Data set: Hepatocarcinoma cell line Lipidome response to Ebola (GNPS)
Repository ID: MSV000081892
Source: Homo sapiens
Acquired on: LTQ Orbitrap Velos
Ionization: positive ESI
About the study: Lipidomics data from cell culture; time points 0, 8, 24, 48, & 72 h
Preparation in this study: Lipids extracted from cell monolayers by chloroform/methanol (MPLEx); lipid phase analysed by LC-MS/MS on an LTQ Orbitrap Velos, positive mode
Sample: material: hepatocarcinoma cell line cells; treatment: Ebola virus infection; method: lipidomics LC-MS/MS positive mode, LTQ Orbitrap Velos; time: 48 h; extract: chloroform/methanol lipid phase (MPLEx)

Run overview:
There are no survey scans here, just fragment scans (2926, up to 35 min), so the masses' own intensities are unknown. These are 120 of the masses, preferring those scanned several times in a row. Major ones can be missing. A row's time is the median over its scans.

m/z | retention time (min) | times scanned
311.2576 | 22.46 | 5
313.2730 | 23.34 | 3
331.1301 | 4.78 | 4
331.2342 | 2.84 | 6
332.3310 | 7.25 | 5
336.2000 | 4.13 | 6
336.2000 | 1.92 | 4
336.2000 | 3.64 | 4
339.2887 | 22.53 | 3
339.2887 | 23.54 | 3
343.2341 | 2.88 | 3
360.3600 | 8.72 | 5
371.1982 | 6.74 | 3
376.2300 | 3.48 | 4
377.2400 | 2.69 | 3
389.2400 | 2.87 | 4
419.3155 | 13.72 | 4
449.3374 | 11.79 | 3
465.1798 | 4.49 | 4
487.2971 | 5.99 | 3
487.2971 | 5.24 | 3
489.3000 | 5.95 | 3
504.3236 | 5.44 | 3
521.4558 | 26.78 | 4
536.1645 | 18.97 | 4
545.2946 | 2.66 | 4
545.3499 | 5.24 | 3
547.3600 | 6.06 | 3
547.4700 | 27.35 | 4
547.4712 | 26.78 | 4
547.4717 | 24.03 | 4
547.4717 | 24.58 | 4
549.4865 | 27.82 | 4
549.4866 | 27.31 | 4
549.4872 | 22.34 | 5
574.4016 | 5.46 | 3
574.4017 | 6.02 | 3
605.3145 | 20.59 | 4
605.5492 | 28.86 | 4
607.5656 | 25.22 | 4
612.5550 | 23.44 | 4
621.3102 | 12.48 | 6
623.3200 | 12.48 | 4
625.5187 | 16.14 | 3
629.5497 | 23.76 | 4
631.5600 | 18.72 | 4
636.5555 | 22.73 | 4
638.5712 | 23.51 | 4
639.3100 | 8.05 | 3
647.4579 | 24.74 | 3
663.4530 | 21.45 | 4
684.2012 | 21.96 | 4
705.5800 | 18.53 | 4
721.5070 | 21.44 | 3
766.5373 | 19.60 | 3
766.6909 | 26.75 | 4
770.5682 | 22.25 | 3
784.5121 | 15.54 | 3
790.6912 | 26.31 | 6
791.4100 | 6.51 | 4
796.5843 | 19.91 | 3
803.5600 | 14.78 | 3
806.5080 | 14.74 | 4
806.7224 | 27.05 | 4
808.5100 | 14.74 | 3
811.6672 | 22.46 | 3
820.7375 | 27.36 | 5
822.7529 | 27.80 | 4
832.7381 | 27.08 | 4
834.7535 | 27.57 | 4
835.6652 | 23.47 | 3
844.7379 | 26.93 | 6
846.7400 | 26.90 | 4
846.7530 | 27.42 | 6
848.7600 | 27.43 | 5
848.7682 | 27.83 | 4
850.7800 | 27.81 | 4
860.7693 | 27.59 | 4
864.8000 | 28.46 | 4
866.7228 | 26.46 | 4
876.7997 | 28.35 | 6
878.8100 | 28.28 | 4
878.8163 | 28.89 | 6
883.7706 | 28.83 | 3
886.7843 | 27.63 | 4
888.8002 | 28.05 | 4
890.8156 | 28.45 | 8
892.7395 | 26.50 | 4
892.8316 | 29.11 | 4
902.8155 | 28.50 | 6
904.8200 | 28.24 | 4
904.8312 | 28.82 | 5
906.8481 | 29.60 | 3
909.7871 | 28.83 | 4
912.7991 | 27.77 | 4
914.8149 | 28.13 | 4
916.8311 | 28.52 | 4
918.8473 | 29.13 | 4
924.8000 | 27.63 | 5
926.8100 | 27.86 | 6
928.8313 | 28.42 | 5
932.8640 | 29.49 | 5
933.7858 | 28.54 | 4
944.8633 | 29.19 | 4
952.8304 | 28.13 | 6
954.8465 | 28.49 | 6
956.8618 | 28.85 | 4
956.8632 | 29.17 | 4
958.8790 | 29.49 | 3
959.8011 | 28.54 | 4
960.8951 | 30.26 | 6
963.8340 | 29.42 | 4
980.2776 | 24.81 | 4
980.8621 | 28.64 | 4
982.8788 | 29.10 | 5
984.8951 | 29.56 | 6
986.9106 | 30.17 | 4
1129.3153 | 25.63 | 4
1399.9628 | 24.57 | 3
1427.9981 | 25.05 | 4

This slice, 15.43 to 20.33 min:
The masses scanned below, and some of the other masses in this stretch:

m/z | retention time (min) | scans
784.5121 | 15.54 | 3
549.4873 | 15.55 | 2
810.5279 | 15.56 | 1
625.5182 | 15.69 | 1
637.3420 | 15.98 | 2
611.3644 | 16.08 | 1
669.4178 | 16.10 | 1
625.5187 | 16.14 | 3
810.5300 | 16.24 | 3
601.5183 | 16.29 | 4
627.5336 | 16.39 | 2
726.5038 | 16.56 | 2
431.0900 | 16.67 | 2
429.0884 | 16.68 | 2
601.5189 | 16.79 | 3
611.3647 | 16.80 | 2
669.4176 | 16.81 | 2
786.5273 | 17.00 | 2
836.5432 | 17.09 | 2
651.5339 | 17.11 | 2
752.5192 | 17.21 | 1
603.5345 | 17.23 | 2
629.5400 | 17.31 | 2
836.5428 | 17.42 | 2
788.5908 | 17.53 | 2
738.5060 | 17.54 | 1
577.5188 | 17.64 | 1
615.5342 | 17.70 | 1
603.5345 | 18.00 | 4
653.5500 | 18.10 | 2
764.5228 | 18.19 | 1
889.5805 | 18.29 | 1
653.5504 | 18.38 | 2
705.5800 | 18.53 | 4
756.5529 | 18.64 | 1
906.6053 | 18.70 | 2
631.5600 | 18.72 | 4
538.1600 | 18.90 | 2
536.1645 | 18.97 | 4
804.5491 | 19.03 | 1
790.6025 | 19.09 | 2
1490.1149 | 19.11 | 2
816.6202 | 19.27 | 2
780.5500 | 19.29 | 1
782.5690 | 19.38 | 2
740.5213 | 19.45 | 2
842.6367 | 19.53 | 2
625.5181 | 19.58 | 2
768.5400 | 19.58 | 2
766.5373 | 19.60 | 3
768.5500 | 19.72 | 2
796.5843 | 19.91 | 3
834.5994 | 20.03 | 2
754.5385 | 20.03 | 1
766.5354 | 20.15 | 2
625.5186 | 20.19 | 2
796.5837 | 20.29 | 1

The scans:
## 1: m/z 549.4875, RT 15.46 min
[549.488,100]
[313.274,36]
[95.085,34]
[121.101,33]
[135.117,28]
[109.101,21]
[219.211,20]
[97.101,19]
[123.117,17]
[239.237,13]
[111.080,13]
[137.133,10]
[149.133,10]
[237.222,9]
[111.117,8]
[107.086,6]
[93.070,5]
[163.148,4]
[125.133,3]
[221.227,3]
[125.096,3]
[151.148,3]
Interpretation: The ion is C35H65O4+.
Annotated peaks:
93.070: C7H9+
95.085: C7H11+
97.101: C7H13+
107.086: C8H11+
109.101: C8H13+
111.080: C7H11O+
111.117: C8H15+
121.101: C9H13+
123.117: C9H15+
125.096: C8H13O+
125.133: C9H17+
135.117: C10H15+
137.133: C10H17+
149.133: C11H17+
151.148: C11H19+
163.148: C12H19+
219.211: C16H27+
221.227: C16H29+
237.222: C16H29O+
239.237: C16H31O+
313.274: C19H37O3+
549.488: C35H65O4+ (precursor)

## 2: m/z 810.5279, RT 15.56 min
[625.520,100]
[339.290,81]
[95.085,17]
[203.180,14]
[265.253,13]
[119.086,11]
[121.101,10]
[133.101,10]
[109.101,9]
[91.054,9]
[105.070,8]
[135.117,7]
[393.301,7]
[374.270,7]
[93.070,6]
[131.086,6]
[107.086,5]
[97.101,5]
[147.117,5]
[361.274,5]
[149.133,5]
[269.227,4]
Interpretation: Level 3: PS 38:5 | C44H76NO10P | [M+H]+.
Annotated peaks:
91.054: C7H7+
93.070: C7H9+
95.085: C7H11+
97.101: C7H13+
105.070: C8H9+
107.086: C8H11+
109.101: C8H13+
119.086: C9H11+
121.101: C9H13+
131.086: C10H11+
133.101: C10H13+
135.117: C10H15+
147.117: C11H15+
149.133: C11H17+
203.180: C15H23+
265.253: C18H33O+
269.227: C20H29+
339.290: C21H39O3+
361.274: C23H37O3+
374.270: C23H36NO3+
393.301: C24H41O4+

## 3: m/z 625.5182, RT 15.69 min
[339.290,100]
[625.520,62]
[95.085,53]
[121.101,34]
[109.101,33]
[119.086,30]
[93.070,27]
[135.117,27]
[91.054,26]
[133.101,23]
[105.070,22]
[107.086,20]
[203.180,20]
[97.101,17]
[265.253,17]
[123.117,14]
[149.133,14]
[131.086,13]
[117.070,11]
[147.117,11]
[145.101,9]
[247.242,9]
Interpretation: C41H69O4+; most likely C41H70O5 as [M+H-H2O]+. No structure assigned.
Annotated peaks:
91.054: C7H7+
93.070: C7H9+
95.085: C7H11+
97.101: C7H13+
105.070: C8H9+
107.086: C8H11+
109.101: C8H13+
117.070: C9H9+
119.086: C9H11+
121.101: C9H13+
123.117: C9H15+
131.086: C10H11+
133.101: C10H13+
135.117: C10H15+
145.101: C11H13+
147.117: C11H15+
149.133: C11H17+
203.180: C15H23+
247.242: C18H31+
265.253: C18H33O+
339.290: C21H39O3+
625.520: C41H69O4+ (precursor)

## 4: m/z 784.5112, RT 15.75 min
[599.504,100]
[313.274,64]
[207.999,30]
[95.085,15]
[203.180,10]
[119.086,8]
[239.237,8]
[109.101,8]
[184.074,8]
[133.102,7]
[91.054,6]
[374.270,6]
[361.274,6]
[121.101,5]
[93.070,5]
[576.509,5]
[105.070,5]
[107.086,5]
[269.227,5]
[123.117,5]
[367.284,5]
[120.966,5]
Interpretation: Fragments are those of a phosphatidylserine. Mass fits PS 36:4, C42H74NO10P, as [M+H]+.
Annotated peaks:
91.054: C7H7+
93.070: C7H9+
95.085: C7H11+
105.070: C8H9+
107.086: C8H11+
109.101: C8H13+
119.086: C9H11+
121.101: C9H13+
123.117: C9H15+
133.102: C10H13+
203.180: C15H23+
239.237: C16H31O+
269.227: C20H29+
313.274: C19H37O3+
361.274: C23H37O3+
367.284: C22H39O4+
374.270: C23H36NO3+
599.504: C39H67O4+ loss of C3H8NO6P

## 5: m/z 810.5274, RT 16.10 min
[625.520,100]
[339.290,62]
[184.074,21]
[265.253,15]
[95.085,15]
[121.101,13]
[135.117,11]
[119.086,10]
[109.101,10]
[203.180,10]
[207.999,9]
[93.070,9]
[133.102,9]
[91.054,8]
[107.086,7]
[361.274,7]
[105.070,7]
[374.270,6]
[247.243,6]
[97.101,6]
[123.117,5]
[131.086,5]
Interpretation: Fragments are those of a phosphatidylserine. Mass fits PS 38:5, C44H76NO10P, as [M+H]+.
Annotated peaks:
91.054: C7H7+
93.070: C7H9+
95.085: C7H11+
97.101: C7H13+
105.070: C8H9+
107.086: C8H11+
109.101: C8H13+
119.086: C9H11+
121.101: C9H13+
123.117: C9H15+
131.086: C10H11+
133.102: C10H13+
135.117: C10H15+
203.180: C15H23+
247.243: C18H31+
265.253: C18H33O+
339.290: C21H39O3+
361.274: C23H37O3+
374.270: C23H36NO3+
625.520: C41H69O4+ loss of C3H8NO6P

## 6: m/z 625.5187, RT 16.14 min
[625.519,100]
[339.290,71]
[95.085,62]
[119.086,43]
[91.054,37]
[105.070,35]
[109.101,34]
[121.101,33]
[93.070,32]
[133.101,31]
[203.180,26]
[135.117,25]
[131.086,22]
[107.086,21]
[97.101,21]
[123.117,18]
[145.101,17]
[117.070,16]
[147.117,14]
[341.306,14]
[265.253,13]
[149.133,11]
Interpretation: The ion is C41H69O4+. Class: Glycerolipids.
Annotated peaks:
91.054: C7H7+
93.070: C7H9+
95.085: C7H11+
97.101: C7H13+
105.070: C8H9+
107.086: C8H11+
109.101: C8H13+
117.070: C9H9+
119.086: C9H11+
121.101: C9H13+
123.117: C9H15+
131.086: C10H11+
133.101: C10H13+
135.117: C10H15+
145.101: C11H13+
147.117: C11H15+
149.133: C11H17+
203.180: C15H23+
265.253: C18H33O+
339.290: C21H39O3+
341.306: C21H41O3+
625.519: C41H69O4+ (precursor)

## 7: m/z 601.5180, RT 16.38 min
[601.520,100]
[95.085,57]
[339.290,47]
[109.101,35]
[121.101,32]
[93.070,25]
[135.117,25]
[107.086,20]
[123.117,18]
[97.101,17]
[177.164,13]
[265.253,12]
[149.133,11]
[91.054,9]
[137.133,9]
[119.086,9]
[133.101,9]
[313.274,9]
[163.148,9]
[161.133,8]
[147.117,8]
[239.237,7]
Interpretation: C39H69O4+; most likely C39H70O5 as [M+H-H2O]+. No structure assigned.
Annotated peaks:
91.054: C7H7+
93.070: C7H9+
95.085: C7H11+
97.101: C7H13+
107.086: C8H11+
109.101: C8H13+
119.086: C9H11+
121.101: C9H13+
123.117: C9H15+
133.101: C10H13+
135.117: C10H15+
137.133: C10H17+
147.117: C11H15+
149.133: C11H17+
161.133: C12H17+
163.148: C12H19+
177.164: C13H21+
239.237: C16H31O+
265.253: C18H33O+
313.274: C19H37O3+
339.290: C21H39O3+
601.520: C39H69O4+ (precursor)

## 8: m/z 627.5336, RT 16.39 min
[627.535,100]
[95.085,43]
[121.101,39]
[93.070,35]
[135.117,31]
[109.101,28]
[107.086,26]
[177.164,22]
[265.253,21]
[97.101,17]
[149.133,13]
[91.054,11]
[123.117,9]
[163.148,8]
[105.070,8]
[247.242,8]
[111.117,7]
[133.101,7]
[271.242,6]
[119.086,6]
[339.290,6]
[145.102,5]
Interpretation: C41H71O4+; most likely C41H72O5 as [M+H-H2O]+. No structure assigned.
Annotated peaks:
91.054: C7H7+
93.070: C7H9+
95.085: C7H11+
97.101: C7H13+
105.070: C8H9+
107.086: C8H11+
109.101: C8H13+
111.117: C8H15+
119.086: C9H11+
121.101: C9H13+
123.117: C9H15+
133.101: C10H13+
135.117: C10H15+
145.102: C11H13+
149.133: C11H17+
163.148: C12H19+
177.164: C13H21+
247.242: C18H31+
265.253: C18H33O+
271.242: C20H31+
339.290: C21H39O3+
627.535: C41H71O4+ (precursor)

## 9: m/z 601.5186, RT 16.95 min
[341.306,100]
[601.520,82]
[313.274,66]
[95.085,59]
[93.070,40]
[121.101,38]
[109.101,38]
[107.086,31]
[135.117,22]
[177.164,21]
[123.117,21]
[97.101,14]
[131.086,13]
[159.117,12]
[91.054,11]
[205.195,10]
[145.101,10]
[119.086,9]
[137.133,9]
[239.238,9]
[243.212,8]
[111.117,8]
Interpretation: The ion is C39H69O4+.
Annotated peaks:
91.054: C7H7+
93.070: C7H9+
95.085: C7H11+
97.101: C7H13+
107.086: C8H11+
109.101: C8H13+
111.117: C8H15+
119.086: C9H11+
121.101: C9H13+
123.117: C9H15+
131.086: C10H11+
135.117: C10H15+
137.133: C10H17+
145.101: C11H13+
159.117: C12H15+
177.164: C13H21+
205.195: C15H25+
239.238: C16H31O+
243.212: C18H27+
313.274: C19H37O3+
341.306: C21H41O3+
601.520: C39H69O4+ (precursor)

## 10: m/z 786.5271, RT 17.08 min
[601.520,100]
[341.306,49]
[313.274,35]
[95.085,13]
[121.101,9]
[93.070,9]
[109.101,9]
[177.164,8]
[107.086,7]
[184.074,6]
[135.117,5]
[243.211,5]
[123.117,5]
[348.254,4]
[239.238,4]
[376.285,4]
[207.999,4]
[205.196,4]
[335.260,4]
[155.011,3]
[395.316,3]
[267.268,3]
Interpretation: PS 36:3, C42H76NO10P, [M+H]+; phosphatidylserine by its class-specific fragments.
Annotated peaks:
93.070: C7H9+
95.085: C7H11+
107.086: C8H11+
109.101: C8H13+
121.101: C9H13+
123.117: C9H15+
135.117: C10H15+
177.164: C13H21+
239.238: C16H31O+
243.211: C18H27+
313.274: C19H37O3+
341.306: C21H41O3+
348.254: C21H34NO3+
376.285: C23H38NO3+
601.520: C39H69O4+ loss of C3H8NO6P

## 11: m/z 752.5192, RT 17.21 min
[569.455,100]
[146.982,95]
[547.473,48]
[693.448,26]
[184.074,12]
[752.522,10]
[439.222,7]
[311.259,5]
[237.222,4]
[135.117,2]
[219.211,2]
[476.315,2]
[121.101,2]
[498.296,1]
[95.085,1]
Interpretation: C40H76NNaO8P+; most likely C40H76NO8P as [M+Na]+. No structure assigned.
Annotated peaks:
146.982: C2H5NaO4P+
311.259: C19H35O3+
439.222: C21H37NaO6P+
547.473: C35H63O4+
693.448: C37H67NaO8P+ loss of C3H9N
752.522: C40H76NNaO8P+ (precursor)

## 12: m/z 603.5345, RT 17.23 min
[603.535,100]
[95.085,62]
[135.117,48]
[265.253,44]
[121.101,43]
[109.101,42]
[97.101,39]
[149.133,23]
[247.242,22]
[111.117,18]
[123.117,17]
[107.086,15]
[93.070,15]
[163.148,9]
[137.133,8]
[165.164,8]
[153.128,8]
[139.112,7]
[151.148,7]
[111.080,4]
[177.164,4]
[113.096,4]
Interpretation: C39H71O4+; most likely C39H72O5 as [M+H-H2O]+. No structure assigned. Class: Glycerolipids.
Annotated peaks:
93.070: C7H9+
95.085: C7H11+
97.101: C7H13+
107.086: C8H11+
109.101: C8H13+
111.080: C7H11O+
111.117: C8H15+
113.096: C7H13O+
121.101: C9H13+
123.117: C9H15+
135.117: C10H15+
137.133: C10H17+
139.112: C9H15O+
149.133: C11H17+
151.148: C11H19+
153.128: C10H17O+
163.148: C12H19+
165.164: C12H21+
177.164: C13H21+
247.242: C18H31+
265.253: C18H33O+
603.535: C39H71O4+ (precursor)

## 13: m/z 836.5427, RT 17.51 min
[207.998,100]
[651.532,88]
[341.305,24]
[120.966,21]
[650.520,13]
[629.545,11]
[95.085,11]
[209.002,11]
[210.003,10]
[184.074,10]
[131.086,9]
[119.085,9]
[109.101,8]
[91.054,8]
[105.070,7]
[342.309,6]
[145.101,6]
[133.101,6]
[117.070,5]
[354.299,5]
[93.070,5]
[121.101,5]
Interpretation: Fragments are those of a phosphatidylserine. Mass fits PS 40:6, C46H78NO10P, as [M+H]+.
Annotated peaks:
91.054: C7H7+
93.070: C7H9+
95.085: C7H11+
105.070: C8H9+
109.101: C8H13+
117.070: C9H9+
119.085: C9H11+
121.101: C9H13+
131.086: C10H11+
133.101: C10H13+
145.101: C11H13+
341.305: C21H41O3+

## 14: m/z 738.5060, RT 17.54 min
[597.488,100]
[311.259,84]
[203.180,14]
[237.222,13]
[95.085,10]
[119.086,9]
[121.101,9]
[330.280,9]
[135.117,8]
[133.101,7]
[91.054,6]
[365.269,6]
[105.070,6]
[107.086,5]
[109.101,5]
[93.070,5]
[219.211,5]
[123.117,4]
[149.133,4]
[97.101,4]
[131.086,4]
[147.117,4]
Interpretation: PE 36:5, C41H72NO8P, [M+H]+; phosphatidylethanolamine by its class-specific fragments.
Annotated peaks:
91.054: C7H7+
93.070: C7H9+
95.085: C7H11+
97.101: C7H13+
105.070: C8H9+
107.086: C8H11+
109.101: C8H13+
119.086: C9H11+
121.101: C9H13+
123.117: C9H15+
131.086: C10H11+
133.101: C10H13+
135.117: C10H15+
149.133: C11H17+
203.180: C15H23+
219.211: C16H27+
237.222: C16H29O+
311.259: C19H35O3+
330.280: C22H36NO+
365.269: C22H37O4+
597.488: C39H65O4+ loss of C2H8NO4P

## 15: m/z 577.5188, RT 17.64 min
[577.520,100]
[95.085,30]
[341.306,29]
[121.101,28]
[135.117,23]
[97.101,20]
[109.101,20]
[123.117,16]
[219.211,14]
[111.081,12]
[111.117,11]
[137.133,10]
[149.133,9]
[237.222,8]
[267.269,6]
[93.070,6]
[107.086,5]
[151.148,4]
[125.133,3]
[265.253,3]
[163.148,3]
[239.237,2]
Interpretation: The ion is C37H69O4+. Class: Glycerolipids.
Annotated peaks:
93.070: C7H9+
95.085: C7H11+
97.101: C7H13+
107.086: C8H11+
109.101: C8H13+
111.081: C7H11O+
111.117: C8H15+
121.101: C9H13+
123.117: C9H15+
125.133: C9H17+
135.117: C10H15+
137.133: C10H17+
149.133: C11H17+
151.148: C11H19+
163.148: C12H19+
219.211: C16H27+
237.222: C16H29O+
239.237: C16H31O+
265.253: C18H33O+
267.269: C18H35O+
341.306: C21H41O3+
577.520: C37H69O4+ (precursor)

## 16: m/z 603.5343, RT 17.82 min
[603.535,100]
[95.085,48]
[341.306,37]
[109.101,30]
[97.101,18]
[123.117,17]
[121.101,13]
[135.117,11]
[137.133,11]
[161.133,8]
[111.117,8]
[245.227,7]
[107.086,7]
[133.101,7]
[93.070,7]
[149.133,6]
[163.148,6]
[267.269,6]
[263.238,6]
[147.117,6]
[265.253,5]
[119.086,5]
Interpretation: C39H71O4+; most likely C39H72O5 as [M+H-H2O]+. No structure assigned.
Annotated peaks:
93.070: C7H9+
95.085: C7H11+
97.101: C7H13+
107.086: C8H11+
109.101: C8H13+
111.117: C8H15+
119.086: C9H11+
121.101: C9H13+
123.117: C9H15+
133.101: C10H13+
135.117: C10H15+
137.133: C10H17+
147.117: C11H15+
149.133: C11H17+
161.133: C12H17+
163.148: C12H19+
245.227: C18H29+
263.238: C18H31O+
265.253: C18H33O+
267.269: C18H35O+
341.306: C21H41O3+
603.535: C39H71O4+ (precursor)

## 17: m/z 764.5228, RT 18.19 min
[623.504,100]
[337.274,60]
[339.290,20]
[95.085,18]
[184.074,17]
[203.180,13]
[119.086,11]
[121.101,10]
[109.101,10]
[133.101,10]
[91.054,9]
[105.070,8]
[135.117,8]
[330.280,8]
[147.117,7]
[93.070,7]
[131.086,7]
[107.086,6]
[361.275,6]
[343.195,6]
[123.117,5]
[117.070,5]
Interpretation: The ion is C43H75NO8P+.
Annotated peaks:
91.054: C7H7+
93.070: C7H9+
95.085: C7H11+
105.070: C8H9+
107.086: C8H11+
109.101: C8H13+
117.070: C9H9+
119.086: C9H11+
121.101: C9H13+
123.117: C9H15+
131.086: C10H11+
133.101: C10H13+
135.117: C10H15+
147.117: C11H15+
184.074: C5H15NO4P+
203.180: C15H23+
330.280: C22H36NO+
337.274: C21H37O3+
339.290: C21H39O3+
361.275: C23H37O3+
623.504: C41H67O4+ loss of C2H8NO4P

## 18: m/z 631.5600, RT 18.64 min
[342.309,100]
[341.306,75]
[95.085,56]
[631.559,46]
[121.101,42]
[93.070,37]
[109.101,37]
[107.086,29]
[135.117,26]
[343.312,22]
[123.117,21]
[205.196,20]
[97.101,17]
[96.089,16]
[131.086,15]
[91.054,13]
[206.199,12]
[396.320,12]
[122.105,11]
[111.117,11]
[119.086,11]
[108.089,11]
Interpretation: Fragments with one fitting formula: 135.117 C10H15+, 131.086 C10H11+, 123.117 C9H15+, 121.101 C9H13+, 119.086 C9H11+, 111.117 C8H15+, 109.101 C8H13+, 107.086 C8H11+, 97.101 C7H13+, 95.085 C7H11+, 93.070 C7H9+, 91.054 C7H7+.

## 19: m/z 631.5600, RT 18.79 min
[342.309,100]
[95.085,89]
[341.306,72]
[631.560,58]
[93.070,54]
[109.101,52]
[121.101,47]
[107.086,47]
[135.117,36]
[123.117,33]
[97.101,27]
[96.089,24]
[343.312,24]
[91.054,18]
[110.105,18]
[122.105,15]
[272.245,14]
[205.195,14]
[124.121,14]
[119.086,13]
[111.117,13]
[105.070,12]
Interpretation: Fragments with one fitting formula: 135.117 C10H15+, 123.117 C9H15+, 121.101 C9H13+, 119.086 C9H11+, 111.117 C8H15+, 109.101 C8H13+, 107.086 C8H11+, 105.070 C8H9+, 97.101 C7H13+, 95.085 C7H11+, 93.070 C7H9+, 91.054 C7H7+. Commonly read as 91.054 (benzyl or tropylium), though other structures fit.

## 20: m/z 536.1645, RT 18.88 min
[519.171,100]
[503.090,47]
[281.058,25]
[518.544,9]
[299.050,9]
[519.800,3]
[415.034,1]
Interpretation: Reads as siloxane background ion. A better scan would help confirm this.

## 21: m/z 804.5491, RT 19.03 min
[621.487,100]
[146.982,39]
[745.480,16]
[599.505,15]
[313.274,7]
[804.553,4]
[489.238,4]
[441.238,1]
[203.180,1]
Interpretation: C44H80NNaO8P+; most likely C44H80NO8P as [M+Na]+. No structure assigned. Class: Glycerophospholipids.
Annotated peaks:
146.982: C2H5NaO4P+
313.274: C19H37O3+
489.238: C25H39NaO6P+
599.505: C39H67O4+
745.480: C41H71NaO8P+ loss of C3H9N
804.553: C44H80NNaO8P+ (precursor)

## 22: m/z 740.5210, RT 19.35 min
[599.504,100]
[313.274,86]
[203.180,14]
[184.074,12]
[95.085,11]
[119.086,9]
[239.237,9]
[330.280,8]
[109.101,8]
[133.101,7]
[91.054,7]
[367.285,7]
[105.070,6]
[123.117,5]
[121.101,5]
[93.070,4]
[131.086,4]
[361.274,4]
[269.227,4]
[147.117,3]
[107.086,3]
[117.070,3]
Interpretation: The ion is C41H75NO8P+.
Annotated peaks:
91.054: C7H7+
93.070: C7H9+
95.085: C7H11+
105.070: C8H9+
109.101: C8H13+
119.086: C9H11+
121.101: C9H13+
123.117: C9H15+
133.101: C10H13+
184.074: C5H15NO4P+
203.180: C15H23+
239.237: C16H31O+
313.274: C19H37O3+
330.280: C22H36NO+
367.285: C22H39O4+
599.504: C39H67O4+ loss of C2H8NO4P

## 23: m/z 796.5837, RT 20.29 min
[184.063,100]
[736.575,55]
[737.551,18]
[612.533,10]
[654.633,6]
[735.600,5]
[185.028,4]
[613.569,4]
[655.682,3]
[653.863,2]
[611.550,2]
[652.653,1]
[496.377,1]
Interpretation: The ion is C45H83NO8P+. A better scan would help confirm this. Some main peaks are unassigned, so the spectrum may be mixed.

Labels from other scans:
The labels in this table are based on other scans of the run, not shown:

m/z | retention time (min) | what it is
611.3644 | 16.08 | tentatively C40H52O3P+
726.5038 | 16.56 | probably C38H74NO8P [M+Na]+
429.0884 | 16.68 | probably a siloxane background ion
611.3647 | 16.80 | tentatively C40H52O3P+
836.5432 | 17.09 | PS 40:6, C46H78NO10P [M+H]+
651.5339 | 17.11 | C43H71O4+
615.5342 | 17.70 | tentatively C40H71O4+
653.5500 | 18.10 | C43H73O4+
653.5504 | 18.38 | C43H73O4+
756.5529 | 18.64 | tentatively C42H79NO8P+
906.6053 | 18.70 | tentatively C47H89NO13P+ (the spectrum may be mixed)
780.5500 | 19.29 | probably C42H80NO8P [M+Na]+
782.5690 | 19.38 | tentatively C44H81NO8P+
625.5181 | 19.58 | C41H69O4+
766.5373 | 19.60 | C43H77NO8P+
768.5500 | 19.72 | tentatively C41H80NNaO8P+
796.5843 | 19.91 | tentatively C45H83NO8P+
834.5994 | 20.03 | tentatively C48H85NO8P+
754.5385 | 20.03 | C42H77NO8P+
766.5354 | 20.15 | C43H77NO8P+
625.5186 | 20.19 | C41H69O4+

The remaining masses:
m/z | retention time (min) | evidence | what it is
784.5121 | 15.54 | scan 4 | PS 36:4, C42H74NO10P [M+H]+
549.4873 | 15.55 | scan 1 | C35H65O4+
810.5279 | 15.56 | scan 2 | PS 38:5, C44H76NO10P [M+H]+
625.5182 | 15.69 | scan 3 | probably C41H70O5 [M+H-H2O]+
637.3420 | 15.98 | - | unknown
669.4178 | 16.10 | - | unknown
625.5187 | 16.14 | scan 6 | C41H69O4+
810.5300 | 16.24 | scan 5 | PS 38:5, C44H76NO10P [M+H]+
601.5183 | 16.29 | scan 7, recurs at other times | probably C39H70O5 [M+H-H2O]+ (perhaps background, or a peak's tail)
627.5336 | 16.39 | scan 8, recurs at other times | probably C41H72O5 [M+H-H2O]+ (perhaps background, or a peak's tail)
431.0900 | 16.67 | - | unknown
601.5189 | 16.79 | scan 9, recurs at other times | C39H69O4+ (perhaps background, or a peak's tail)
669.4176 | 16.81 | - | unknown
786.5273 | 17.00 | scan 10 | PS 36:3, C42H76NO10P [M+H]+
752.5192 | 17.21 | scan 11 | probably C40H76NO8P [M+Na]+
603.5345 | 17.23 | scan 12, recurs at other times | probably C39H72O5 [M+H-H2O]+ (perhaps background, or a peak's tail)
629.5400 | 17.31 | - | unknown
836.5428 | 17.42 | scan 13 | PS 40:6, C46H78NO10P [M+H]+
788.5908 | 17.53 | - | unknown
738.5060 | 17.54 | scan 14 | PE 36:5, C41H72NO8P [M+H]+
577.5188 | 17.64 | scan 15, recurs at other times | C37H69O4+ (perhaps background, or a peak's tail)
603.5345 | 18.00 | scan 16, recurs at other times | probably C39H72O5 [M+H-H2O]+ (perhaps background, or a peak's tail)
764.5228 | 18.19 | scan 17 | C43H75NO8P+
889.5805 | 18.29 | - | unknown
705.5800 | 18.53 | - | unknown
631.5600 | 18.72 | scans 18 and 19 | unknown
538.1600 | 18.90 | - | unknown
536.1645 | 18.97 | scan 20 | probably a siloxane background ion
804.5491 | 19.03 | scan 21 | probably C44H80NO8P [M+Na]+
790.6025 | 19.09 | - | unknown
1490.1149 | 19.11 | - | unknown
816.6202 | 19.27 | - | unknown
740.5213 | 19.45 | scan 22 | C41H75NO8P+
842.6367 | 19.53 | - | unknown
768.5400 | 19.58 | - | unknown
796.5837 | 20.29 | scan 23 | probably C45H83NO8P+ (the spectrum may be mixed)